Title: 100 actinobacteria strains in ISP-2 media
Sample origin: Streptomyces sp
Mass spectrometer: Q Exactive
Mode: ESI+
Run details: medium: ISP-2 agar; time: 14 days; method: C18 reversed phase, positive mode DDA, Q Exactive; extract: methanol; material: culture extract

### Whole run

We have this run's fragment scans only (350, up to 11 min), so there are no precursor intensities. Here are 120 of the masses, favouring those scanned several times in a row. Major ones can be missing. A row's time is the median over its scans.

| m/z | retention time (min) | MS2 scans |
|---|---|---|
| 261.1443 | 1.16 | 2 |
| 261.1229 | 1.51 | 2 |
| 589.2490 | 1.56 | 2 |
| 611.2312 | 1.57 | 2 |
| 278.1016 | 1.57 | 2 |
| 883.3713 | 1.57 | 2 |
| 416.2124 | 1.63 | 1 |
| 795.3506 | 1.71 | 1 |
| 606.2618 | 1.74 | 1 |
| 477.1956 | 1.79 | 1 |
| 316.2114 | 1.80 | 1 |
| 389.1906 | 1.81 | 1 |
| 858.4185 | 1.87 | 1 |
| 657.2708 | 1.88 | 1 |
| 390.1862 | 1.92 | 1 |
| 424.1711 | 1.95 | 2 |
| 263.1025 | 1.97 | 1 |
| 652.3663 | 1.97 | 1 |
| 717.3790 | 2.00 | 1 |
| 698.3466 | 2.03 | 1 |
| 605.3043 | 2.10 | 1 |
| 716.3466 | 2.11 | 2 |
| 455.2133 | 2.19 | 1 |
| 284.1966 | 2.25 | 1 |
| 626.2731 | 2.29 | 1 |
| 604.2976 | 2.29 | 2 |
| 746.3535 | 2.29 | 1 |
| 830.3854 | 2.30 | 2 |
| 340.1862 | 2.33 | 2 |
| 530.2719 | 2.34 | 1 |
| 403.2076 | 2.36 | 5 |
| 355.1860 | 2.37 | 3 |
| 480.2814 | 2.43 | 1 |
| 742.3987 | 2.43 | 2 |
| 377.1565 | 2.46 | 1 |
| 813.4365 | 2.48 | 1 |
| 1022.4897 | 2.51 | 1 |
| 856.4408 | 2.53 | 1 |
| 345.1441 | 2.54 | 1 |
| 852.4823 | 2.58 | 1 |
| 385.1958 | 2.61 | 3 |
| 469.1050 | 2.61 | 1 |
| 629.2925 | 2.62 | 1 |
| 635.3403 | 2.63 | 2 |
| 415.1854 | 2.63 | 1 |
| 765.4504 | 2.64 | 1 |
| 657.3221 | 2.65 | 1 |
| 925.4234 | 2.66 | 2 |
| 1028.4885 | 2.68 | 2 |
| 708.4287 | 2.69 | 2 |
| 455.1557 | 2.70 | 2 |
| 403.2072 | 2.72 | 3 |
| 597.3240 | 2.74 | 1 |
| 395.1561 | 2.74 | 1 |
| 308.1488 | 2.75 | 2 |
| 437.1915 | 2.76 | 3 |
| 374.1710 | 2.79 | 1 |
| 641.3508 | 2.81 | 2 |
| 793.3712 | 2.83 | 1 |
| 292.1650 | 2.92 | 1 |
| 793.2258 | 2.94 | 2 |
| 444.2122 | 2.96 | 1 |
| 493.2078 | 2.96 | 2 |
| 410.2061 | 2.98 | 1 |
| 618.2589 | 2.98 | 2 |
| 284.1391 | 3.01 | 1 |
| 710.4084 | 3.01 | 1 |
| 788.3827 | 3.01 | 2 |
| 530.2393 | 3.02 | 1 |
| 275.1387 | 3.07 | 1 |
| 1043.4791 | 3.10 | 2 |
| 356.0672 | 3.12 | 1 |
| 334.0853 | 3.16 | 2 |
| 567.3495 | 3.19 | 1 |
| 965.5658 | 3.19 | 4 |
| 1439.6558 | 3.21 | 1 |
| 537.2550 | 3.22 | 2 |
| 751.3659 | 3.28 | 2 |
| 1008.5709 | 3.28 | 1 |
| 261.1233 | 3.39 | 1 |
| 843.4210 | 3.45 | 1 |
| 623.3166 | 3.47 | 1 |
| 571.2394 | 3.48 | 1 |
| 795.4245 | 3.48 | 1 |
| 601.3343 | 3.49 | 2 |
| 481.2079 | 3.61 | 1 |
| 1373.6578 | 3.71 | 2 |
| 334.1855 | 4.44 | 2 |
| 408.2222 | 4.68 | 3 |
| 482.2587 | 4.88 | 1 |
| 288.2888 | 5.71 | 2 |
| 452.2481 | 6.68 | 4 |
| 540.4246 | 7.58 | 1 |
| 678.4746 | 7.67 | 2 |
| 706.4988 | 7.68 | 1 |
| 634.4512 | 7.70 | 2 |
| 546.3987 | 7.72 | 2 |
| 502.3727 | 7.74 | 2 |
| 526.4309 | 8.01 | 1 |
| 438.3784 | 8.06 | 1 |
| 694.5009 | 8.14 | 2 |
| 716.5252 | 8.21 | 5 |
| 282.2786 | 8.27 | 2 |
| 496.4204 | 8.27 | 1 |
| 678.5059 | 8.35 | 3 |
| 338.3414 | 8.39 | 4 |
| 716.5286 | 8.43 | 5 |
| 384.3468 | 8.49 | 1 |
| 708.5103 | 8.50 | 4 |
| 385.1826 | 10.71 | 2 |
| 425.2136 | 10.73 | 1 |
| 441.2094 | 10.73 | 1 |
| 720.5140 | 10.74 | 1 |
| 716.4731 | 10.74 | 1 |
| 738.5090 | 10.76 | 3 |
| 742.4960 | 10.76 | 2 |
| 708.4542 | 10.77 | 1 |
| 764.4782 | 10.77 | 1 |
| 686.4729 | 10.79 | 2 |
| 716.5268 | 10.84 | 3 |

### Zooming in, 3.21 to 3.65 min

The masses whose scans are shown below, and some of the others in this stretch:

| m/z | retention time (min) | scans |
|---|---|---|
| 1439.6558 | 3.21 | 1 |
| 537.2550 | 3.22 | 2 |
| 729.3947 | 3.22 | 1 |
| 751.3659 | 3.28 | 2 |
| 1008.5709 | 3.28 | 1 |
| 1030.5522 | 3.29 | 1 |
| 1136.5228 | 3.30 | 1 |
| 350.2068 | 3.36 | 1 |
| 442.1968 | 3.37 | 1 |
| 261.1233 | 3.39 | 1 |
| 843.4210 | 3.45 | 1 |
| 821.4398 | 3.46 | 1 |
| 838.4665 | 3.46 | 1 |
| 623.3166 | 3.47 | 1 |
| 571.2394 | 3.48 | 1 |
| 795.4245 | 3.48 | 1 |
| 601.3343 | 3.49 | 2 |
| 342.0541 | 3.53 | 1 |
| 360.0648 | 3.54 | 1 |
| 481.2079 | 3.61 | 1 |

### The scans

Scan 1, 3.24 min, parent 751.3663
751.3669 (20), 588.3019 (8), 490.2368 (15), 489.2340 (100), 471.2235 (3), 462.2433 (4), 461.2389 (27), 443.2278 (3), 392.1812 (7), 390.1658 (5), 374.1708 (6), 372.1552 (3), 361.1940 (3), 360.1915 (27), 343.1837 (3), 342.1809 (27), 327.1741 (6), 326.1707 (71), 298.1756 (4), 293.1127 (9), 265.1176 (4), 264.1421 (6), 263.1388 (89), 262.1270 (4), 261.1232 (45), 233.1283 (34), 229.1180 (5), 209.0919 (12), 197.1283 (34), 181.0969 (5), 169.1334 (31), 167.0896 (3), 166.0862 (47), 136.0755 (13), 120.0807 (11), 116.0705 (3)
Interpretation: [M+H]+ of C38H50N6O10; probably CC(C)C(NC(=O)C1CCCN1C(=O)C(N)Cc1ccc(O)cc1)C(=O)NC(CCC(=O)O)C(=O)N1CCCC1C(=O)NC(Cc1ccccc1)C(=O)O or a near isomer.
Peak formulas, by exact mass: 120.0807 = C8H10N+; 136.0755 = C8H10NO+; 166.0862 = C9H12NO2+; 169.1334 = C9H17N2O+; 181.0969 = C9H13N2O2+; 197.1283 = C10H17N2O2+; 209.0919 = C10H13N2O3+; 229.1180 = C10H17N2O4+; 233.1283 = C13H17N2O2+; 261.1232 = C14H17N2O3+; 263.1388 = C14H19N2O3+; 293.1127 = C14H17N2O5+; 326.1707 = C15H24N3O5+; 342.1809 = C19H24N3O3+; 360.1915 = C19H26N3O4+; 374.1708 = C19H24N3O5+; 390.1658 = C19H24N3O6+; 392.1812 = C19H26N3O6+; 489.2340 = C24H33N4O7+; 588.3019 = C29H42N5O8+; 751.3669 = C38H51N6O10+ (precursor)

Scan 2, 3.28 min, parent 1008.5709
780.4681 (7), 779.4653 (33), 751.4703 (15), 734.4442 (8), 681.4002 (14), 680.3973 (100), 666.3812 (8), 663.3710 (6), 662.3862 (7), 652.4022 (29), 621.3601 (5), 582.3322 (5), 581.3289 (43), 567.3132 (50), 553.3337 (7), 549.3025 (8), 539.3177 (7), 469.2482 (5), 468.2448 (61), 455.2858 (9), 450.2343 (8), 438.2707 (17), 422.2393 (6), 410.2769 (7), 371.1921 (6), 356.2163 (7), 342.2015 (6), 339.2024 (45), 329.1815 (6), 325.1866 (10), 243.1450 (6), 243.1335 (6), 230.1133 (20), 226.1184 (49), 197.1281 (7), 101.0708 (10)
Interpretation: Tentatively CCC(C)C(NC(=O)C(CCC(=O)O)NC(=O)C(CC(C)C)NC(=O)C(CCC(N)=O)NC(=O)C1CCCN1C(=O)C(N)C(C)C)C(=O)NC(C(=O)N1CCCC1C(=O)NC(CC(N)=O)C(=O)O)C(C)C or a related isomer (C46H77N11O14, [M+H]+).
Possible structures for C46H77N11O14 [M+H]+ (probability): 0.26 CCC(C)C(NC(=O)C(CCC(=O)O)NC(=O)C(CC(C)C)NC(=O)C(CCC(N)=O)NC(=O)C1CCCN1C(=O)C(N)C(C)C)C(=O)NC(C(=O)N1CCCC1C(=O)NC(CC(N)=O)C(=O)O)C(C)C; 0.74 not listed
Peak formulas, by exact mass: 101.0708 = C4H9N2O+; 197.1281 = C10H17N2O2+; 226.1184 = C10H16N3O3+; 230.1133 = C9H16N3O4+; 243.1335 = C11H19N2O4+; 243.1450 = C10H19N4O3+

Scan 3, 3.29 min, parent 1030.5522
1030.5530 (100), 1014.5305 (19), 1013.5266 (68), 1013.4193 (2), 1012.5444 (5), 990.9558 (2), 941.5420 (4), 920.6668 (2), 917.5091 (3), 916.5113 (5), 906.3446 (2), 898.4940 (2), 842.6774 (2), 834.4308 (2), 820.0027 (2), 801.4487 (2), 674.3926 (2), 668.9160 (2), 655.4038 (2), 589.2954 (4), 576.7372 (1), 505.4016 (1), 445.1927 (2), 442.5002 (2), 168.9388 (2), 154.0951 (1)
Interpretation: Comes out with scan 2, and the two masses fit one molecule, C46H77N11O14, as [M+H]+ there and [M+Na]+ here. Tentatively CCC(C)C(NC(=O)C(CCC(=O)O)NC(=O)C(CC(C)C)NC(=O)C(CCC(N)=O)NC(=O)C1CCCN1C(=O)C(N)C(C)C)C(=O)NC(C(=O)N1CCCC1C(=O)NC(CC(N)=O)C(=O)O)C(C)C or a related isomer (C46H77N11O14, [M+Na]+). This ion alone may not settle the call.
Peak formulas, by exact mass: 1012.5444 = C46H75N11NaO13+; 1013.5266 = C46H74N10NaO14+; 1030.5530 = C46H77N11NaO14+ (precursor)

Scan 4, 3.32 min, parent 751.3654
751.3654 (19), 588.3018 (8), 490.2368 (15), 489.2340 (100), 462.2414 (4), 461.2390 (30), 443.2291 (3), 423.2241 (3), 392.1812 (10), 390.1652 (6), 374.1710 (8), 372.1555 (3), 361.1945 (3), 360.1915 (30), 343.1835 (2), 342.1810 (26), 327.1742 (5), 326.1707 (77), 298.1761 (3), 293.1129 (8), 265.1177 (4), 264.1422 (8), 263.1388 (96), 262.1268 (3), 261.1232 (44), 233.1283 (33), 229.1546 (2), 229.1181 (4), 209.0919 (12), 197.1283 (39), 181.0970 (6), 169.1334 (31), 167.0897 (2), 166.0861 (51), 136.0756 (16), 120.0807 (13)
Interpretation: [M+H]+ of C38H50N6O10; probably CC(C)C(NC(=O)C1CCCN1C(=O)C(N)Cc1ccc(O)cc1)C(=O)NC(CCC(=O)O)C(=O)N1CCCC1C(=O)NC(Cc1ccccc1)C(=O)O or a near isomer. Likely class: Carboxylic acids and derivatives.
Peak formulas, by exact mass: 120.0807 = C8H10N+; 136.0756 = C8H10NO+; 166.0861 = C9H12NO2+; 169.1334 = C9H17N2O+; 181.0970 = C9H13N2O2+; 197.1283 = C10H17N2O2+; 209.0919 = C10H13N2O3+; 233.1283 = C13H17N2O2+; 261.1232 = C14H17N2O3+; 263.1388 = C14H19N2O3+; 265.1177 = C13H17N2O4+; 293.1129 = C14H17N2O5+; 326.1707 = C15H24N3O5+; 342.1810 = C19H24N3O3+; 360.1915 = C19H26N3O4+; 374.1710 = C19H24N3O5+; 390.1652 = C19H24N3O6+; 392.1812 = C19H26N3O6+; 489.2340 = C24H33N4O7+; 588.3018 = C29H42N5O8+; 751.3654 = C38H51N6O10+ (precursor)

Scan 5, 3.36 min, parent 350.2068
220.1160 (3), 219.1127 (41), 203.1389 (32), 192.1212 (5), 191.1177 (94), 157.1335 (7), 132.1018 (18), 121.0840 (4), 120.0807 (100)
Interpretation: Likely formula C18H27N3O4 ([M+H]+, ion C18H28N3O4+).
Possible structures for C18H27N3O4 [M+H]+ (probability): 0.16 Ala-Phe-Leu, CC(C)CC(NC(=O)C(Cc1ccccc1)NC(=O)C(C)N)C(=O)O; 0.12 Ala-Phe-Ile, CCC(C)C(NC(=O)C(Cc1ccccc1)NC(=O)C(C)N)C(=O)O; 0.72 not listed
Peak formulas, by exact mass: 120.0807 = C8H10N+; 132.1018 = C6H14NO2+; 157.1335 = C8H17N2O+; 191.1177 = C11H15N2O+; 203.1389 = C9H19N2O3+; 219.1127 = C12H15N2O2+

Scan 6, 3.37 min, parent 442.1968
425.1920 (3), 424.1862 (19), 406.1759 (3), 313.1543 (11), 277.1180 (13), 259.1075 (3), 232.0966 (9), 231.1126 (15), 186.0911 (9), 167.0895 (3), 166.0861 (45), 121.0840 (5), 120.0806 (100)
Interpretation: Likely formula C23H27N3O6 ([M+H]+, ion C23H28N3O6+).
Possible structures for C23H27N3O6 [M+H]+ (probability): 0.09 NC(CCC(=O)NC(Cc1ccccc1)C(=O)NC(Cc1ccccc1)C(=O)O)C(=O)O (in silico); 0.08 NC(CCC(=O)NC(Cc1ccccc1)C(=O)O)C(=O)NC(Cc1ccccc1)C(=O)O (in silico); 0.04 Glu-Phe-Phe, NC(CCC(=O)O)C(=O)NC(Cc1ccccc1)C(=O)NC(Cc1ccccc1)C(=O)O; 0.79 not listed
Peak formulas, by exact mass: 120.0806 = C8H10N+; 166.0861 = C9H12NO2+; 186.0911 = C12H12NO+; 231.1126 = C13H15N2O2+; 232.0966 = C13H14NO3+; 277.1180 = C14H17N2O4+; 313.1543 = C18H21N2O3+; 424.1862 = C23H26N3O5+

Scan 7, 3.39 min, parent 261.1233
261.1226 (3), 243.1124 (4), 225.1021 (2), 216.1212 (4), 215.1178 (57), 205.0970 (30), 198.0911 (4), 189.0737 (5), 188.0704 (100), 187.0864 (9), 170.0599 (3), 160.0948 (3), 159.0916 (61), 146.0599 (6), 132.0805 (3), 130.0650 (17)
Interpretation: Likely formula C14H16N2O3 ([M+H]+, ion C14H17N2O3+).
Possible structures for C14H16N2O3 [M+H]+ (probability): 0.12 3-(1H-indol-3-yl)-2-(propanoylamino)propanoic acid, CCC(=O)NC(Cc1c[nH]c2ccccc12)C(=O)O (in silico); 0.88 not listed
Peak formulas, by exact mass: 130.0650 = C9H8N+; 146.0599 = C9H8NO+; 159.0916 = C10H11N2+; 187.0864 = C11H11N2O+; 188.0704 = C11H10NO2+; 205.0970 = C11H13N2O2+; 215.1178 = C13H15N2O+; 243.1124 = C14H15N2O2+; 261.1226 = C14H17N2O3+ (precursor)

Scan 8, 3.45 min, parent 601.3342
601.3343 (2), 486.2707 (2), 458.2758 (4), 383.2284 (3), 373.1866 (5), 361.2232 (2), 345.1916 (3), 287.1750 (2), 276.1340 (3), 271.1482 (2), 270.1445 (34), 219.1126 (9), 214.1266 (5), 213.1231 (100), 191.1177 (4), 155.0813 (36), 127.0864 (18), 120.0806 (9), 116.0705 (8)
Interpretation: Likely formula C30H44N6O7 ([M+H]+, ion C30H45N6O7+).
Peak formulas, by exact mass: 116.0705 = C5H10NO2+; 120.0806 = C8H10N+; 127.0864 = C6H11N2O+; 155.0813 = C7H11N2O2+; 213.1231 = C10H17N2O3+; 219.1126 = C12H15N2O2+; 270.1445 = C12H20N3O4+; 373.1866 = C19H25N4O4+; 601.3343 = C30H45N6O7+ (precursor)

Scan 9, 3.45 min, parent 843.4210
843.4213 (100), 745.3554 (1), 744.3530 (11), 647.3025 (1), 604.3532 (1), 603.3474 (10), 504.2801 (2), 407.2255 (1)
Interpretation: Likely formula C38H60N8O12 ([M+Na]+, ion C38H60N8NaO12+). This ion alone may not settle the call.

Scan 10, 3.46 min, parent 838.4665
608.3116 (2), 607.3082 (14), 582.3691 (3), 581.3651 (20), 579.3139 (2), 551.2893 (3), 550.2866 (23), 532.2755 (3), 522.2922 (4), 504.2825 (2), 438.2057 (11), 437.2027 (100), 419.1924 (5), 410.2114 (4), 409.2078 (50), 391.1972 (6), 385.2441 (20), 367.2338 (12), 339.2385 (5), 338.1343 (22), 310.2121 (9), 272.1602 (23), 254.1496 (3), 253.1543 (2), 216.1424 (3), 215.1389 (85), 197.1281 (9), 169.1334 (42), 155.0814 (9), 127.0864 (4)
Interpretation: Elutes with scan 9, and together they fit one molecule, C38H60N8O12, as [M+Na]+ there and [M+NH4]+ here. That would make the ion C38H64N9O12+.
Peak formulas, by exact mass: 127.0864 = C6H11N2O+; 155.0814 = C7H11N2O2+; 169.1334 = C9H17N2O+; 197.1281 = C10H17N2O2+; 215.1389 = C10H19N2O3+; 272.1602 = C12H22N3O4+; 310.2121 = C16H28N3O3+

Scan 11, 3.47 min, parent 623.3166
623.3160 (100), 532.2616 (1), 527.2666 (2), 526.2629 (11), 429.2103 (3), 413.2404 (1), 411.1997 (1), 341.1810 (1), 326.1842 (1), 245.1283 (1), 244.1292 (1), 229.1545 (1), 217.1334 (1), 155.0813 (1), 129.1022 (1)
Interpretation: Comes out with scan 8, and the two masses fit one molecule, C30H44N6O7, as [M+H]+ there and [M+Na]+ here. The ion is then C30H44N6NaO7+.
Peak formulas, by exact mass: 129.1022 = C6H13N2O+; 155.0813 = C7H11N2O2+; 217.1334 = C13H17N2O+; 229.1545 = C11H21N2O3+; 244.1292 = C10H18N3O4+; 245.1283 = C14H17N2O2+; 326.1842 = C17H25N3NaO2+; 526.2629 = C25H37N5NaO6+; 623.3160 = C30H44N6NaO7+ (precursor)

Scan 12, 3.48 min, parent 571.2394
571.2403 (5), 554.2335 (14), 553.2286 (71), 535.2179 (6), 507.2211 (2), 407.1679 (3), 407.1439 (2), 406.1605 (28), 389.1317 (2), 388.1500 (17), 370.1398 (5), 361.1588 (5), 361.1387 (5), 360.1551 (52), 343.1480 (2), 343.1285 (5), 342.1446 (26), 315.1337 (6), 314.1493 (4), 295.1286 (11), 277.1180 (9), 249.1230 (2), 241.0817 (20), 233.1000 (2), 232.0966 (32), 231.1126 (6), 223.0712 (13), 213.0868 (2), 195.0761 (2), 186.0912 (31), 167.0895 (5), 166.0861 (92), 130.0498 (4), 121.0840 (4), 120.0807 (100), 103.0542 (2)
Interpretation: Likely formula C28H34N4O9 ([M+H]+, ion C28H35N4O9+).
Peak formulas, by exact mass: 120.0807 = C8H10N+; 130.0498 = C5H8NO3+; 166.0861 = C9H12NO2+; 186.0912 = C12H12NO+; 223.0712 = C10H11N2O4+; 231.1126 = C13H15N2O2+; 232.0966 = C13H14NO3+; 241.0817 = C10H13N2O5+; 277.1180 = C14H17N2O4+; 295.1286 = C14H19N2O5+; 315.1337 = C17H19N2O4+; 342.1446 = C18H20N3O4+; 343.1285 = C18H19N2O5+; 360.1551 = C18H22N3O5+; 361.1387 = C18H21N2O6+; 370.1398 = C19H20N3O5+; 388.1500 = C19H22N3O6+; 406.1605 = C19H24N3O7+; 535.2179 = C28H31N4O7+; 553.2286 = C28H33N4O8+; 571.2403 = C28H35N4O9+ (precursor)

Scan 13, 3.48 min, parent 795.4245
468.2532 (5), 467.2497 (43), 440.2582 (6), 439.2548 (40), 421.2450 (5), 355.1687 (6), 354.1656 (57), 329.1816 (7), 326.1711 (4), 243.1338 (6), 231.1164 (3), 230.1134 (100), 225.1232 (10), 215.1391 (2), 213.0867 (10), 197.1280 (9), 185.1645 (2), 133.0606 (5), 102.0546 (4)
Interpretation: Likely formula C36H58N8O12 ([M+H]+, ion C36H59N8O12+).
Possible structures for C36H58N8O12 [M+H]+ (probability): 0.08 CCC(C)C(NC(=O)C(CCC(=O)O)NC(=O)C(CC(C)C)NC(=O)C1CCC(=O)N1)C(=O)NC(C(=O)N1CCCC1C(=O)NC(CC(N)=O)C(=O)O)C(C)C (in silico); 0.03 CCC(C)C(NC(=O)C1CCC(=O)N1)C(=O)NC(CCC(=O)O)C(=O)NC(C(=O)NC(C(=O)N1CCCC1C(=O)NC(CC(N)=O)C(=O)O)C(C)C)C(C)CC (in silico); 0.89 not listed
Peak formulas, by exact mass: 102.0546 = C4H8NO2+; 133.0606 = C4H9N2O3+; 197.1280 = C10H17N2O2+; 213.0867 = C9H13N2O4+; 225.1232 = C11H17N2O3+; 230.1134 = C9H16N3O4+; 243.1338 = C11H19N2O4+

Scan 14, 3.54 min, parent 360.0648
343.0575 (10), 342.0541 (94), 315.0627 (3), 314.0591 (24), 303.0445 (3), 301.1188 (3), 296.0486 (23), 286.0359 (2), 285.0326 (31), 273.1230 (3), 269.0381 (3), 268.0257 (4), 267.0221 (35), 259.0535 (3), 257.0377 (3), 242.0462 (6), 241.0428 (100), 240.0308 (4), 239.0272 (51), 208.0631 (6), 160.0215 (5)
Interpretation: Likely Indolokine A8, O=C(O)CNC(=O)C1=NC(C(=O)O)=C(c2c[nH]c3ccccc23)SC1 (C16H13N3O5S, [M+H]+). Likely class: Carboxylic acids and derivatives.
Possible structures for C16H13N3O5S [M+H]+ (probability): 0.74 Indolokine A8, O=C(O)CNC(=O)C1=NC(C(=O)O)=C(c2c[nH]c3ccccc23)SC1; 0.26 not listed
Peak formulas, by exact mass: 160.0215 = C9H6NS+; 239.0272 = C13H7N2OS+; 241.0428 = C13H9N2OS+; 285.0326 = C14H9N2O3S+ (*C(=O)C1=NC(C(=O)O)=C(c2c[nH]c3ccccc23)SC1); 296.0486 = C15H10N3O2S+; 314.0591 = C15H12N3O3S+; 342.0541 = C16H12N3O4S+

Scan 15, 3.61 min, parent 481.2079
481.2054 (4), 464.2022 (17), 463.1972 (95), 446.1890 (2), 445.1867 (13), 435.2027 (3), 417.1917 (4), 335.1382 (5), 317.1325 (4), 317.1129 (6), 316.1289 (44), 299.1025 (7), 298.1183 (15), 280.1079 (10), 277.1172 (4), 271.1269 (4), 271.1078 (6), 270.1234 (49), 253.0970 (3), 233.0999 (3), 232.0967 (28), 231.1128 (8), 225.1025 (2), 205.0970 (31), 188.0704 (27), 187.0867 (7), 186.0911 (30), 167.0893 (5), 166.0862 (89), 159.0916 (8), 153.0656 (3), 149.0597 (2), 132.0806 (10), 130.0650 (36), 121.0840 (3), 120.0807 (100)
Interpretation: Likely formula C25H28N4O6 ([M+H]+, ion C25H29N4O6+).
Possible structures for C25H28N4O6 [M+H]+ (probability): 0.11 NC(CCC(=O)NC(Cc1ccccc1)C(=O)O)C(=O)NC(Cc1c[nH]c2ccccc12)C(=O)O (in silico); 0.89 not listed
Peak formulas, by exact mass: 120.0807 = C8H10N+; 130.0650 = C9H8N+; 132.0806 = C9H10N+; 159.0916 = C10H11N2+; 166.0862 = C9H12NO2+; 186.0911 = C12H12NO+; 187.0867 = C11H11N2O+; 188.0704 = C11H10NO2+; 205.0970 = C11H13N2O2+; 231.1128 = C13H15N2O2+; 232.0967 = C13H14NO3+; 270.1234 = C15H16N3O2+; 271.1078 = C15H15N2O3+; 280.1079 = C16H14N3O2+; 298.1183 = C16H16N3O3+; 299.1025 = C16H15N2O4+; 316.1289 = C16H18N3O4+; 317.1129 = C16H17N2O5+; 335.1382 = C20H19N2O3+; 417.1917 = C24H25N4O3+; 445.1867 = C25H25N4O4+; 463.1972 = C25H27N4O5+; 481.2054 = C25H29N4O6+ (precursor)

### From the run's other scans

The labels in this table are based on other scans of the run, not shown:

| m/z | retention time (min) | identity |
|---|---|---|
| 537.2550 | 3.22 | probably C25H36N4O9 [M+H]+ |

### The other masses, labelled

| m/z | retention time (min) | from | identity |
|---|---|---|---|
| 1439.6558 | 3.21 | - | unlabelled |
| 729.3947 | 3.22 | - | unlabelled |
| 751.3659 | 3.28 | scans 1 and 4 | likely CC(C)C(NC(=O)C1CCCN1C(=O)C(N)Cc1ccc(O)cc1)C(=O)NC(CCC(=O)O)C(=O)N1CCCC1C(=O)NC(Cc1ccccc1)C(=O)O or an isomer, C38H50N6O10 [M+H]+ |
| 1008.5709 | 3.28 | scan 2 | tentatively CCC(C)C(NC(=O)C(CCC(=O)O)NC(=O)C(CC(C)C)NC(=O)C(CCC(N)=O)NC(=O)C1CCCN1C(=O)C(N)C(C)C)C(=O)NC(C(=O)N1CCCC1C(=O)NC(CC(N)=O)C(=O)O)C(C)C or an isomer, C46H77N11O14 [M+H]+ |
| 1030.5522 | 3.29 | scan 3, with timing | probably [M+Na]+ of the molecule that gives 1008.5709 (C46H77N11O14) |
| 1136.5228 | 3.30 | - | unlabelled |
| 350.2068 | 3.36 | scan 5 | probably C18H27N3O4 [M+H]+ |
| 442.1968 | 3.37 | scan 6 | probably C23H27N3O6 [M+H]+ |
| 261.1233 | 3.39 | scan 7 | probably C14H16N2O3 [M+H]+ |
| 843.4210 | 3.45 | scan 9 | probably C38H60N8O12 [M+Na]+ |
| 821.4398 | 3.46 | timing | probably [M+H]+ of the molecule that gives 843.4210 (C38H60N8O12) |
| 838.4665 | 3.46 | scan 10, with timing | probably [M+NH4]+ of the molecule that gives 843.4210 (C38H60N8O12) |
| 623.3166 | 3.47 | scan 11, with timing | probably [M+Na]+ of the molecule that gives 601.3343 (C30H44N6O7) |
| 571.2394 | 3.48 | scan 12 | probably C28H34N4O9 [M+H]+ |
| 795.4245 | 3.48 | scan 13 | probably C36H58N8O12 [M+H]+ |
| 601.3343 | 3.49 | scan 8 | probably C30H44N6O7 [M+H]+ |
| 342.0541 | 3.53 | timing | probably [M+H-H2O]+ of the molecule that gives 360.0648 (likely Indolokine A8) |
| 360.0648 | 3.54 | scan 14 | likely Indolokine A8, C16H13N3O5S [M+H]+ |
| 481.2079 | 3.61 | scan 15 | probably C25H28N4O6 [M+H]+ |

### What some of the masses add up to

- At 3.28 min, 2 masses probably come from one molecule, tentatively CCC(C)C(NC(=O)C(CCC(=O)O)NC(=O)C(CC(C)C)NC(=O)C(CCC(N)=O)NC(=O)C1CCCN1C(=O)C(N)C(C)C)C(=O)NC(C(=O)N1CCCC1C(=O)NC(CC(N)=O)C(=O)O)C(C)C or an isomer (C46H77N11O14): 1008.5709 [M+H]+ and 1030.5522 [M+Na]+.
- At 3.45 min, 3 masses probably come from one molecule, C38H60N8O12: 843.4210 [M+Na]+, 821.4398 [M+H]+ and 838.4665 [M+NH4]+.
- At 3.49 min, 2 masses probably come from one molecule, C30H44N6O7: 601.3343 [M+H]+ and 623.3166 [M+Na]+.
- At 3.54 min, 2 masses probably come from one molecule, likely Indolokine A8 (C16H13N3O5S): 360.0648 [M+H]+ and 342.0541 [M+H-H2O]+.